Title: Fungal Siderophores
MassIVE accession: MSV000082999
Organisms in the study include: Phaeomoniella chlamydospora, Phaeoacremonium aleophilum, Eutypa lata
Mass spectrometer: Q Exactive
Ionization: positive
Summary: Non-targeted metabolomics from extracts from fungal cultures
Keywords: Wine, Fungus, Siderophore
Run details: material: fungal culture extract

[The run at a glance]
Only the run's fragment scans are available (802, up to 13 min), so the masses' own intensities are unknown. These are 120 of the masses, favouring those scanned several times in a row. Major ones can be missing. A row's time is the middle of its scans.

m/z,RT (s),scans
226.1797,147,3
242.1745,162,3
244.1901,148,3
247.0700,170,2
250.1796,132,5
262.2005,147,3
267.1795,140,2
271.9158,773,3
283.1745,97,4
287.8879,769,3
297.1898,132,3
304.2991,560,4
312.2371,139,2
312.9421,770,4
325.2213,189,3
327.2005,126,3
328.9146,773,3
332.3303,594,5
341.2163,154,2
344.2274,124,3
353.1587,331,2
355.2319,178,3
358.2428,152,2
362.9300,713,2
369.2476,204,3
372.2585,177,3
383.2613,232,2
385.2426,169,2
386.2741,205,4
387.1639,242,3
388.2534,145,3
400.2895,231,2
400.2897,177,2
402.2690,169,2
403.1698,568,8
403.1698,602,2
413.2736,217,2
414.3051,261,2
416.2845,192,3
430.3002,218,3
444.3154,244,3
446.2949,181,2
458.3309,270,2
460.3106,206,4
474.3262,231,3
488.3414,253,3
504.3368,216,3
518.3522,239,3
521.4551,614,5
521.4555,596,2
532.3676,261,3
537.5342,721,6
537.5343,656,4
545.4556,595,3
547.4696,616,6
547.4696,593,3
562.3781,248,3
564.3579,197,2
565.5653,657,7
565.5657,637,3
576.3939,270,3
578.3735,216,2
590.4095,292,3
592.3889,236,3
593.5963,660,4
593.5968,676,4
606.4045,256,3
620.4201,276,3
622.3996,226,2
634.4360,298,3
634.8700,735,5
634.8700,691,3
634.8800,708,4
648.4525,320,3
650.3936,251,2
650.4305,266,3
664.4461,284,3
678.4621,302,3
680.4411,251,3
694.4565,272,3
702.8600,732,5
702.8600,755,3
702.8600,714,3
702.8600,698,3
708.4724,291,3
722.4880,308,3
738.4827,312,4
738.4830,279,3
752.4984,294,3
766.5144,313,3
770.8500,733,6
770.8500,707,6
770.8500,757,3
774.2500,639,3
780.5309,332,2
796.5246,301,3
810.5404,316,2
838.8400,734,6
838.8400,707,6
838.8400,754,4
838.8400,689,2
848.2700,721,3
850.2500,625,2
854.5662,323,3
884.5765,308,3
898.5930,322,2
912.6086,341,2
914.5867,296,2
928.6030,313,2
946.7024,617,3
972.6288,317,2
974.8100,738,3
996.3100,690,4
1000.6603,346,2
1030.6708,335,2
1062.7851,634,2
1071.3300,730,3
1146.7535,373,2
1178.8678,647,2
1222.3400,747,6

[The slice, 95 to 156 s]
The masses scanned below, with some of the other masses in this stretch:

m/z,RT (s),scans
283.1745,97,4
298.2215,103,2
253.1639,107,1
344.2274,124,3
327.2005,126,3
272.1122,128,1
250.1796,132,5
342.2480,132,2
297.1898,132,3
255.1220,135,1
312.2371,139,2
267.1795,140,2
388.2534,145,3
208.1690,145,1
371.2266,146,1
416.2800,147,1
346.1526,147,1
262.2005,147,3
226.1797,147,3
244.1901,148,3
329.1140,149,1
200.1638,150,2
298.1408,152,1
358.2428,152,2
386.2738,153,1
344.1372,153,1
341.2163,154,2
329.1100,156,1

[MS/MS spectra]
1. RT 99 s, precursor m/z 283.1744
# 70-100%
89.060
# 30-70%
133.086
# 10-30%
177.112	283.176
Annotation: [M+H]+, C12H26O7, OCCOCCOCCOCCOCCOCCO, Hexaethylene glycol [level 2]. Compound class: Organooxygen compounds.
Annotated peaks: 89.060 C4H9O2+ (*CCOCCO); 283.176 precursor

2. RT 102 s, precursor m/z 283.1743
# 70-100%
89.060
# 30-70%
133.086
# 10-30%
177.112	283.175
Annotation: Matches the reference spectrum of Hexaethylene glycol. Formula C12H26O7, ion [M+H]+, structure O(CCOCCO)CCOCCOCCOCCO. (Organooxygen compounds).
Annotated peaks: 89.060 C4H9O2+ (*CCOCCO); 283.175 precursor

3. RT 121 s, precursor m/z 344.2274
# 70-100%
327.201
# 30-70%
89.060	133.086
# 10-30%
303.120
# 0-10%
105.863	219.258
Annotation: C14H30O8, seen as [M+NH4]+; assigned to heptaethylene glycol, OCCOCCOCCOCCOCCOCCOCCO. Confidence 0.92. Class: Organooxygen compounds.
Chance of each structure for C14H30O8 [M+NH4]+: heptaethylene glycol, OCCOCCOCCOCCOCCOCCOCCO (0.92); other (0.08)
Annotated peaks: 89.060 C4H9O2+ (*CCOCCO); 327.201 C14H31O8+ (NH3 lost)

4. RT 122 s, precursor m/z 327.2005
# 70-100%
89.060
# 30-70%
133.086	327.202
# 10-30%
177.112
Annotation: Appears at about the same time as scan 3, and the two masses fit one molecule, C14H30O8, as [M+NH4]+ there and [M+H]+ here. So this ion is probably C14H31O8+.
Annotated peaks: 89.060 C4H9O2+; 327.202 precursor

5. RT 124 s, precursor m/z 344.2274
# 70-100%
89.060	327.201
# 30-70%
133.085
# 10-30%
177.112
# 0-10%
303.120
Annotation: C14H30O8, seen as [M+NH4]+; assigned to heptaethylene glycol, OCCOCCOCCOCCOCCOCCOCCO. Confidence 0.94. Class: Organooxygen compounds.
Chance of each structure for C14H30O8 [M+NH4]+: heptaethylene glycol, OCCOCCOCCOCCOCCOCCOCCO (0.94); other (0.06)
Annotated peaks: 89.060 C4H9O2+ (*CCOCCO); 327.201 C14H31O8+ (NH3 lost)

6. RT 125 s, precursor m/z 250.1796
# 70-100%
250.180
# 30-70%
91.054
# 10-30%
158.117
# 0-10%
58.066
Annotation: Likely formula C15H24NO2 ([M]+, ion C15H24NO2+). Confidence 0.91. Class: Benzene and substituted derivatives.
Chance of each structure for C15H24NO2 [M]+: C[N+](C)(CCCCCC(=O)O)Cc1ccccc1 (in silico) (0.23); other (0.77)
Annotated peaks: 58.066 C3H8N+ (C12H16O2 lost); 91.054 C7H7+ (C8H17NO2 lost); 158.117 C8H16NO2+ (C7H8 lost); 250.180 precursor

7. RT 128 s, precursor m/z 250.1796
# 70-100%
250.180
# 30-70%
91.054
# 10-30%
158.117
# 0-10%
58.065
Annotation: Likely formula C15H24NO2 ([M]+, ion C15H24NO2+). Confidence 0.91. Class: Benzene and substituted derivatives.
Chance of each structure for C15H24NO2 [M]+: C[N+](C)(CCCCCC(=O)O)Cc1ccccc1 (in silico) (0.23); other (0.77)
Annotated peaks: 58.065 C3H8N+ (C12H16O2 lost); 91.054 C7H7+ (C8H17NO2 lost); 158.117 C8H16NO2+ (C7H8 lost); 250.180 precursor

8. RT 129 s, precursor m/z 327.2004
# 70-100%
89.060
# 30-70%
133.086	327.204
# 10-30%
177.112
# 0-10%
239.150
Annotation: Appears at about the same time as scan 3, and the two masses fit one molecule, C14H30O8, as [M+NH4]+ there and [M+H]+ here. C14H30O8, seen as [M+H]+; assigned to heptaethylene glycol, OCCOCCOCCOCCOCCOCCOCCO. Confidence 0.98. Class: Organooxygen compounds.
Chance of each structure for C14H30O8 [M+H]+: heptaethylene glycol, OCCOCCOCCOCCOCCOCCOCCO (0.98); other (0.02)
Annotated peaks: 89.060 C4H9O2+ (*CCOCCO); 327.204 precursor

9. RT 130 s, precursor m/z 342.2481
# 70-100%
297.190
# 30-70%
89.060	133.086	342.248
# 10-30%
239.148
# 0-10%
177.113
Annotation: Ion formula probably C15H36NO7+. Confidence 0.66.
Chance of each structure for C15H32O7 [M+NH4]+: CCCOCCOCCOCCOCCOCCOCCO (0.19); CC(C)OCCOCCOCCOCCOCCOCCO (0.10); other (0.71)
Annotated peaks: 89.060 C4H9O2+; 239.148 C10H23O6+ (C5H13NO lost); 297.190 C13H29O7+ (C2H7N lost); 342.248 precursor

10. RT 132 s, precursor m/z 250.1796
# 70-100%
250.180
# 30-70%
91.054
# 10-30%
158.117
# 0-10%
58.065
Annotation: Likely formula C15H24NO2 ([M]+, ion C15H24NO2+). Confidence 0.91. Class: Benzene and substituted derivatives.
Chance of each structure for C15H24NO2 [M]+: C[N+](C)(CCCCCC(=O)O)Cc1ccccc1 (in silico) (0.23); other (0.77)
Annotated peaks: 58.065 C3H8N+ (C12H16O2 lost); 91.054 C7H7+ (C8H17NO2 lost); 158.117 C8H16NO2+ (C7H8 lost); 250.180 precursor

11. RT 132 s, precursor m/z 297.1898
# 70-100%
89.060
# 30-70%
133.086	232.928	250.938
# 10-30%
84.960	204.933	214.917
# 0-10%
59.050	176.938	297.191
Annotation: Likely formula C13H28O7 ([M+H]+, ion C13H29O7+). Confidence 0.94. Class: Organooxygen compounds.
Chance of each structure for C13H28O7 [M+H]+: hexaethylene glycol monomethyl ether, COCCOCCOCCOCCOCCOCCO (0.49); OCCCOCCOCCOCCOCCOCCO (0.15); CC(O)COCCOCCOCCOCCOCCO (0.04); other (0.32)
Annotated peaks: 59.050 C3H7O+; 89.060 C4H9O2+; 297.191 precursor

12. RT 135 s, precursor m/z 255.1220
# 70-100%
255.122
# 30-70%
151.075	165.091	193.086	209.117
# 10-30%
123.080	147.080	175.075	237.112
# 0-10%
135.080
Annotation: Likely formula C13H18O5 ([M+H]+, ion C13H19O5+). Confidence 0.97. Class: Azaphilones.
Chance of each structure for C13H18O5 [M+H]+: CC(O)CC1=CC2=CC(=O)C(C)(O)C(O)C2CO1 (in silico) (0.10); other (0.90)
Annotated peaks: 123.080 C8H11O+ (C5H8O4 lost); 135.080 C9H11O+ (C4H8O4 lost); 147.080 C10H11O+ (C3H8O4 lost); 151.075 C9H11O2+ (C4H8O3 lost); 165.091 C10H13O2+ (C3H6O3 lost); 175.075 C11H11O2+; 193.086 C11H13O3+ (C2H6O2 lost); 209.117 C12H17O3+ (CH2O2 lost); 237.112 C13H17O4+ (H2O lost); 255.122 precursor

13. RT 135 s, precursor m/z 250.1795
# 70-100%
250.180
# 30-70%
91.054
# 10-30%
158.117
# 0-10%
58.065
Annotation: Likely formula C15H24NO2 ([M]+, ion C15H24NO2+). Confidence 0.91. Class: Benzene and substituted derivatives.
Chance of each structure for C15H24NO2 [M]+: C[N+](C)(CCCCCC(=O)O)Cc1ccccc1 (in silico) (0.23); other (0.77)
Annotated peaks: 58.065 C3H8N+ (C12H16O2 lost); 91.054 C7H7+ (C8H17NO2 lost); 158.117 C8H16NO2+ (C7H8 lost); 250.180 precursor

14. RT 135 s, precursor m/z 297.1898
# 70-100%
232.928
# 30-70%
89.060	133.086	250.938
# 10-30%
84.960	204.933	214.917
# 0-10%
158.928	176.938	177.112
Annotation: Likely formula C13H28O7 ([M+H]+, ion C13H29O7+). Some main peaks are unassigned, so the spectrum may be mixed.

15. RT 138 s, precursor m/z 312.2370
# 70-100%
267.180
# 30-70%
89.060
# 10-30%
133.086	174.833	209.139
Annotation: Ion formula probably C14H34NO6+. The call may need more than this one scan. Confidence 0.61.
Annotated peaks: 89.060 C4H9O2+; 209.139 C9H21O5+ (C5H13NO lost); 267.180 C12H27O6+ (C2H7N lost)

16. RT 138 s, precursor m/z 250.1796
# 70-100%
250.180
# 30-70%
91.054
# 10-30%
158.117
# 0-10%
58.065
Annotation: Likely formula C15H24NO2 ([M]+, ion C15H24NO2+). Confidence 0.91. Class: Benzene and substituted derivatives.
Chance of each structure for C15H24NO2 [M]+: C[N+](C)(CCCCCC(=O)O)Cc1ccccc1 (in silico) (0.23); other (0.77)
Annotated peaks: 58.065 C3H8N+ (C12H16O2 lost); 91.054 C7H7+ (C8H17NO2 lost); 158.117 C8H16NO2+ (C7H8 lost); 250.180 precursor

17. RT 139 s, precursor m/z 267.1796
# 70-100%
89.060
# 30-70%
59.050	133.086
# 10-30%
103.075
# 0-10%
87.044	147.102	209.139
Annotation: Ion formula C12H27O6+; adduct and structure open. Confidence 1.00. Class: Organooxygen compounds.
Annotated peaks: 59.050 C3H7O+; 87.044 C4H7O2+; 89.060 C4H9O2+ (C8H18O4 lost); 103.075 C5H11O2+ (C7H16O4 lost); 147.102 C7H15O3+ (C5H12O3 lost); 209.139 C9H21O5+ (C3H6O lost)

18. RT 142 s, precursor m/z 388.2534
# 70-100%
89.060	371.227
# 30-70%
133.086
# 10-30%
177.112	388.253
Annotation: C16H34O9, seen as [M+NH4]+; assigned to Octaethylene glycol, OCCOCCOCCOCCOCCOCCOCCOCCO. Confidence 0.92. Class: Organooxygen compounds.
Chance of each structure for C16H34O9 [M+NH4]+: Octaethylene glycol, OCCOCCOCCOCCOCCOCCOCCOCCO (0.92); other (0.08)
Annotated peaks: 89.060 C4H9O2+ (*CCOCCO); 371.227 C16H35O9+ (NH3 lost); 388.253 precursor

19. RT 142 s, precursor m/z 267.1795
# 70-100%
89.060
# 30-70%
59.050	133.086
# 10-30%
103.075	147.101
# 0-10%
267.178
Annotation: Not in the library, but it fragments like 2,5,8,11,14-Pentaoxahexadecan-16-ol (COCCOCCOCCOCCOCCO) offset by +14.0157 = +CH2. Ion C12H27O6+, neutral C12H26O6. Likely change: one more CH2 (methylated form or homolog). Treat the relationship as a lead only.
Annotated peaks: 59.050 C3H7O+; 89.060 C4H9O2+ (C8H18O4 lost); 103.075 C5H11O2+ (C7H16O4 lost); 147.101 C7H15O3+ (C5H12O3 lost); 267.178 precursor

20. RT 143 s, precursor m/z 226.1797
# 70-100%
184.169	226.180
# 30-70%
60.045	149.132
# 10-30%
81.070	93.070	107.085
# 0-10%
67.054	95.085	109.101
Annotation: Ion formula C13H24NO2+; adduct and structure open. Confidence 1.00.
Annotated peaks: 60.045 C2H6NO+ (C11H18O lost); 67.054 C5H7+ (C8H17NO2 lost); 81.070 C6H9+ (C7H15NO2 lost); 93.070 C7H9+ (C6H15NO2 lost); 95.085 C7H11+ (C6H13NO2 lost); 107.085 C8H11+ (C5H13NO2 lost); 109.101 C8H13+ (C5H11NO2 lost); 149.132 C11H17+ (C2H7NO2 lost); 184.169 C11H22NO+ (C2H2O lost); 226.180 precursor

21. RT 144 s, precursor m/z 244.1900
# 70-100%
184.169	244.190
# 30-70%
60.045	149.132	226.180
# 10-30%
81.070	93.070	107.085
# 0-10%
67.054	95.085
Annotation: Ion formula C13H26NO3+; adduct and structure open. Confidence 0.99.
Annotated peaks: 60.045 C2H6NO+ (C11H20O2 lost); 67.054 C5H7+ (C8H19NO3 lost); 81.070 C6H9+ (C7H17NO3 lost); 93.070 C7H9+; 95.085 C7H11+ (C6H15NO3 lost); 107.085 C8H11+; 149.132 C11H17+; 184.169 C11H22NO+ (C2H4O2 lost); 226.180 C13H24NO2+ (H2O lost); 244.190 precursor

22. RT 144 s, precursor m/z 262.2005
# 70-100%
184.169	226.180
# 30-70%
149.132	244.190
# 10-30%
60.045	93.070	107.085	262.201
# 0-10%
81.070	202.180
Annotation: Ion formula C13H28NO4+; adduct and structure open. Confidence 1.00.
Annotated peaks: 60.045 C2H6NO+; 81.070 C6H9+; 93.070 C7H9+; 107.085 C8H11+; 149.132 C11H17+; 184.169 C11H22NO+ (C2H6O3 lost); 202.180 C11H24NO2+ (C2H4O2 lost); 226.180 C13H24NO2+ (2 H2O lost); 244.190 C13H26NO3+ (H2O lost); 262.201 precursor

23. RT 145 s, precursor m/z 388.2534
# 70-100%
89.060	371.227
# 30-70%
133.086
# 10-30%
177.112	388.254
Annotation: C16H34O9, seen as [M+NH4]+; assigned to Octaethylene glycol, OCCOCCOCCOCCOCCOCCOCCOCCO. Confidence 0.92. Class: Organooxygen compounds.
Chance of each structure for C16H34O9 [M+NH4]+: Octaethylene glycol, OCCOCCOCCOCCOCCOCCOCCOCCO (0.92); other (0.08)
Annotated peaks: 89.060 C4H9O2+ (*CCOCCO); 371.227 C16H35O9+ (NH3 lost); 388.254 precursor

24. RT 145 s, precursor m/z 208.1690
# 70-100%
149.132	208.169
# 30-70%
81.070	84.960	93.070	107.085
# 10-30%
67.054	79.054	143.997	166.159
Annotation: Ion formula C13H22NO+; adduct and structure open. Confidence 0.98.
Annotated peaks: 67.054 C5H7+ (C8H15NO lost); 79.054 C6H7+ (C7H15NO lost); 81.070 C6H9+ (C7H13NO lost); 93.070 C7H9+ (C6H13NO lost); 107.085 C8H11+ (C5H11NO lost); 149.132 C11H17+ (C2H5NO lost); 166.159 C11H20N+ (C2H2O lost); 208.169 precursor

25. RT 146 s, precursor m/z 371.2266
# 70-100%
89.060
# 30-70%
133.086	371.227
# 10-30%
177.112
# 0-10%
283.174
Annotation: Elutes with scan 18, and the two masses fit one molecule, C16H34O9, as [M+NH4]+ there and [M+H]+ here. The ion is then C16H35O9+.
Annotated peaks: 89.060 C4H9O2+; 283.174 C12H27O7+ (C4H8O2 lost); 371.227 precursor

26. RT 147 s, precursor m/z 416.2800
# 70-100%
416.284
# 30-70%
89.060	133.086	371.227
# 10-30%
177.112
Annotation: Low-mass fragments fit 89.060 C4H9O2+. Often a marker: 89.060 (polyethylene glycol unit); isomers are possible. No confident formula. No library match.

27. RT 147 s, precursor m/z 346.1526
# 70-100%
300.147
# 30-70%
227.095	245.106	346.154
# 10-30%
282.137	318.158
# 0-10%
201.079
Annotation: Precursor loses CO to 318.158, CH2O2 to 300.147, CH2O2 + H2O to 282.137. No confident formula. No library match.

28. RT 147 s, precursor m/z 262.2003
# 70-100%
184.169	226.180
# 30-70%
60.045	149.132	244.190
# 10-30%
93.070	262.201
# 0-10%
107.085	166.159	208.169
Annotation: Ion formula C13H28NO4+; adduct and structure open. Confidence 1.00.
Annotated peaks: 60.045 C2H6NO+; 93.070 C7H9+; 107.085 C8H11+; 149.132 C11H17+; 166.159 C11H20N+; 184.169 C11H22NO+ (C2H6O3 lost); 208.169 C13H22NO+ (3 H2O lost); 226.180 C13H24NO2+ (2 H2O lost); 244.190 C13H26NO3+ (H2O lost); 262.201 precursor

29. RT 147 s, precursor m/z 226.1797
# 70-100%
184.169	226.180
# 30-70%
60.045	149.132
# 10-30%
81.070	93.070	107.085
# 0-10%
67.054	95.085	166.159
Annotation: Ion formula C13H24NO2+; adduct and structure open. Confidence 1.00.
Annotated peaks: 60.045 C2H6NO+ (C11H18O lost); 67.054 C5H7+ (C8H17NO2 lost); 81.070 C6H9+ (C7H15NO2 lost); 93.070 C7H9+ (C6H15NO2 lost); 95.085 C7H11+ (C6H13NO2 lost); 107.085 C8H11+ (C5H13NO2 lost); 149.132 C11H17+ (C2H7NO2 lost); 166.159 C11H20N+ (C2H4O2 lost); 184.169 C11H22NO+ (C2H2O lost); 226.180 precursor

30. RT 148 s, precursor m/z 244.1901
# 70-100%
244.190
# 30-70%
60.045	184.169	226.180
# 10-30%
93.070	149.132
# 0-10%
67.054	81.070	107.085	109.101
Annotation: Ion formula C13H26NO3+; adduct and structure open. Confidence 0.99.
Annotated peaks: 60.045 C2H6NO+ (C11H20O2 lost); 67.054 C5H7+ (C8H19NO3 lost); 81.070 C6H9+ (C7H17NO3 lost); 93.070 C7H9+; 107.085 C8H11+; 109.101 C8H13+ (C5H13NO3 lost); 149.132 C11H17+; 184.169 C11H22NO+ (C2H4O2 lost); 226.180 C13H24NO2+ (H2O lost); 244.190 precursor

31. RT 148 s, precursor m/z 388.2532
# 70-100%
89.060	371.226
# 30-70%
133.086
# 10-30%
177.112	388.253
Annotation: C16H34O9, seen as [M+NH4]+; assigned to Octaethylene glycol, OCCOCCOCCOCCOCCOCCOCCOCCO. Confidence 0.92. Class: Organooxygen compounds.
Chance of each structure for C16H34O9 [M+NH4]+: Octaethylene glycol, OCCOCCOCCOCCOCCOCCOCCOCCO (0.92); other (0.08)
Annotated peaks: 89.060 C4H9O2+ (*CCOCCO); 371.226 C16H35O9+ (NH3 lost); 388.253 precursor

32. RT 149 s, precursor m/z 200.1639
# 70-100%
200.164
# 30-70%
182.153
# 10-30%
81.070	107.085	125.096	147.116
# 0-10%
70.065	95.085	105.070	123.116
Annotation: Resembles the [M+H]+ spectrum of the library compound (CCCC(C)CC(CN)CC(=O)O, m/z 188.1645); the precursor differs by +C. Likely C11H21NO2, observed as [M+H]+. Treat the relationship as a lead only.
Annotated peaks: 81.070 C6H9+ (C5H13NO2 lost); 95.085 C7H11+ (C4H11NO2 lost); 105.070 C8H9+; 107.085 C8H11+; 123.116 C9H15+ (C2H7NO2 lost); 147.116 C11H15+ (2 H2O + NH3 lost); 182.153 C11H20NO+ (H2O lost); 200.164 precursor

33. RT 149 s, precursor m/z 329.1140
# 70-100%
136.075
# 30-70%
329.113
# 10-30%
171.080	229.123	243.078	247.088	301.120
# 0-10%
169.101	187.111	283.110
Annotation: Precursor loses CO to 301.120. Low-mass fragments fit 169.101 C13H13+, 136.075 C8H10NO+. Often a marker: 136.075 (tyrosine immonium); isomers are possible. No confident formula. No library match.

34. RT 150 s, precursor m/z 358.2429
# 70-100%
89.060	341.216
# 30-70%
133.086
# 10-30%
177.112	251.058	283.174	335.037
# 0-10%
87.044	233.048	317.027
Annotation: Likely formula C15H32O8 ([M+NH4]+, ion C15H36NO8+). Confidence 0.96. Class: Organooxygen compounds.
Annotated peaks: 87.044 C4H7O2+; 89.060 C4H9O2+; 341.216 C15H33O8+ (NH3 lost)

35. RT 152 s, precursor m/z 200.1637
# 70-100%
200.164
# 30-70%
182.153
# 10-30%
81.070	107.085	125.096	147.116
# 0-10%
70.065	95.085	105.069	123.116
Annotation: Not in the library, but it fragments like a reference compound (CCCC(C)CC(CN)CC(=O)O) offset by +12.0000 = +C. Likely C11H21NO2, observed as [M+H]+. The scaffold is a hypothesis.
Annotated peaks: 81.070 C6H9+ (C5H13NO2 lost); 95.085 C7H11+ (C4H11NO2 lost); 105.069 C8H9+; 107.085 C8H11+; 123.116 C9H15+ (C2H7NO2 lost); 147.116 C11H15+ (2 H2O + NH3 lost); 182.153 C11H20NO+ (H2O lost); 200.164 precursor

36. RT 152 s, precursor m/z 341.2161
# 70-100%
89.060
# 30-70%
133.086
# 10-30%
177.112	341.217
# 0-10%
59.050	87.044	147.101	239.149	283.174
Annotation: Appears at about the same time as scan 34, and the two masses fit one molecule, C15H32O8, as [M+NH4]+ there and [M+H]+ here. That would make the ion C15H33O8+.
Annotated peaks: 59.050 C3H7O+; 87.044 C4H7O2+; 89.060 C4H9O2+; 147.101 C7H15O3+ (C8H18O5 lost); 239.149 C10H23O6+ (C5H10O2 lost); 283.174 C12H27O7+ (C3H6O lost); 341.217 precursor

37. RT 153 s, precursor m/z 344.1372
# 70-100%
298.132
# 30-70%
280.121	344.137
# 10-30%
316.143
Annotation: Precursor loses CO to 316.143, CH2O2 to 298.132, CH2O2 + H2O to 280.121. Ranked ion formulas (unconfirmed): C12H26NO8S+ 0.13. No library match.

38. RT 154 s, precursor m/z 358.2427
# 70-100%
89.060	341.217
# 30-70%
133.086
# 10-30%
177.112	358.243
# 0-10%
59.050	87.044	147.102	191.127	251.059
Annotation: Likely formula C15H32O8 ([M+NH4]+, ion C15H36NO8+). Confidence 0.97. Class: Organooxygen compounds.
Chance of each structure for C15H32O8 [M+NH4]+: COCCOCCOCCOCCOCCOCCOCCO (0.45); OCCCOCCOCCOCCOCCOCCOCCO (0.25); CC(O)COCCOCCOCCOCCOCCOCCO (0.03); other (0.27)
Annotated peaks: 59.050 C3H7O+; 87.044 C4H7O2+; 89.060 C4H9O2+; 147.102 C7H15O3+; 191.127 C9H19O4+; 341.217 C15H33O8+ (NH3 lost); 358.243 precursor

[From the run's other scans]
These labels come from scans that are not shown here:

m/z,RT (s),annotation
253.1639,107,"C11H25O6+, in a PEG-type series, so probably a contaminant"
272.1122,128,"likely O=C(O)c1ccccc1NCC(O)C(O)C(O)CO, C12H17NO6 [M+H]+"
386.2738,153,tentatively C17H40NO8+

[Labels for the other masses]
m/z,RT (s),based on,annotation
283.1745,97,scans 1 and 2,"putatively Hexaethylene glycol, C12H26O7 [M+H]+, usually a lab contaminant"
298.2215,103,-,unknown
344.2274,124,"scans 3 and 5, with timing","probably [M+NH4]+ of the molecule that gives 327.2005 (heptaethylene glycol), usually a lab contaminant"
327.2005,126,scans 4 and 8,"heptaethylene glycol, C14H30O8 [M+H]+, usually a lab contaminant"
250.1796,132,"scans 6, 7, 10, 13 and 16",probably C15H24NO2 [M]+
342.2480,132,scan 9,tentatively C15H36NO7+
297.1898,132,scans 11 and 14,"probably C13H28O7 [M+H]+, in a PEG-type series, so probably a contaminant"
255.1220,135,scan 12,probably C13H18O5 [M+H]+
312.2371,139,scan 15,"tentatively C14H34NO6+, in a PEG-type series, so probably a contaminant"
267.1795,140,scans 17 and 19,"C12H27O6+, in a PEG-type series, so probably a contaminant"
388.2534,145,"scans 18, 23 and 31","Octaethylene glycol, C16H34O9 [M+NH4]+, usually a lab contaminant"
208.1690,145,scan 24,C13H22NO+
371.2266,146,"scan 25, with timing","probably [M+H]+ of the molecule that gives 388.2534 (Octaethylene glycol), usually a lab contaminant"
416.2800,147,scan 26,unknown
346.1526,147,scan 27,unknown
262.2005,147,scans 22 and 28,C13H28NO4+
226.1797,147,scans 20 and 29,C13H24NO2+
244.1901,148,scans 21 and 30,C13H26NO3+
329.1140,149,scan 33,unknown
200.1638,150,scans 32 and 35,probably C11H21NO2 [M+H]+
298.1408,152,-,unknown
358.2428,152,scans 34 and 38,"probably C15H32O8 [M+NH4]+, in a PEG-type series, so probably a contaminant"
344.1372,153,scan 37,unknown
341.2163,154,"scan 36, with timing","probably [M+H]+ of the molecule that gives 358.2428 (C15H32O8), in a PEG-type series, so probably a contaminant"
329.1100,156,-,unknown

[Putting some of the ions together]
- At 126 s, 2 masses probably come from one molecule, heptaethylene glycol (C14H30O8), usually a lab contaminant: 327.2005 [M+H]+ and 344.2274 [M+NH4]+.
- At 145 s, 2 masses probably come from one molecule, Octaethylene glycol (C16H34O9), usually a lab contaminant: 388.2534 [M+NH4]+ and 371.2266 [M+H]+.
- At 152 s, 2 masses probably come from one molecule, C15H32O8, in a PEG-type series, so probably a contaminant: 358.2428 [M+NH4]+ and 341.2163 [M+H]+.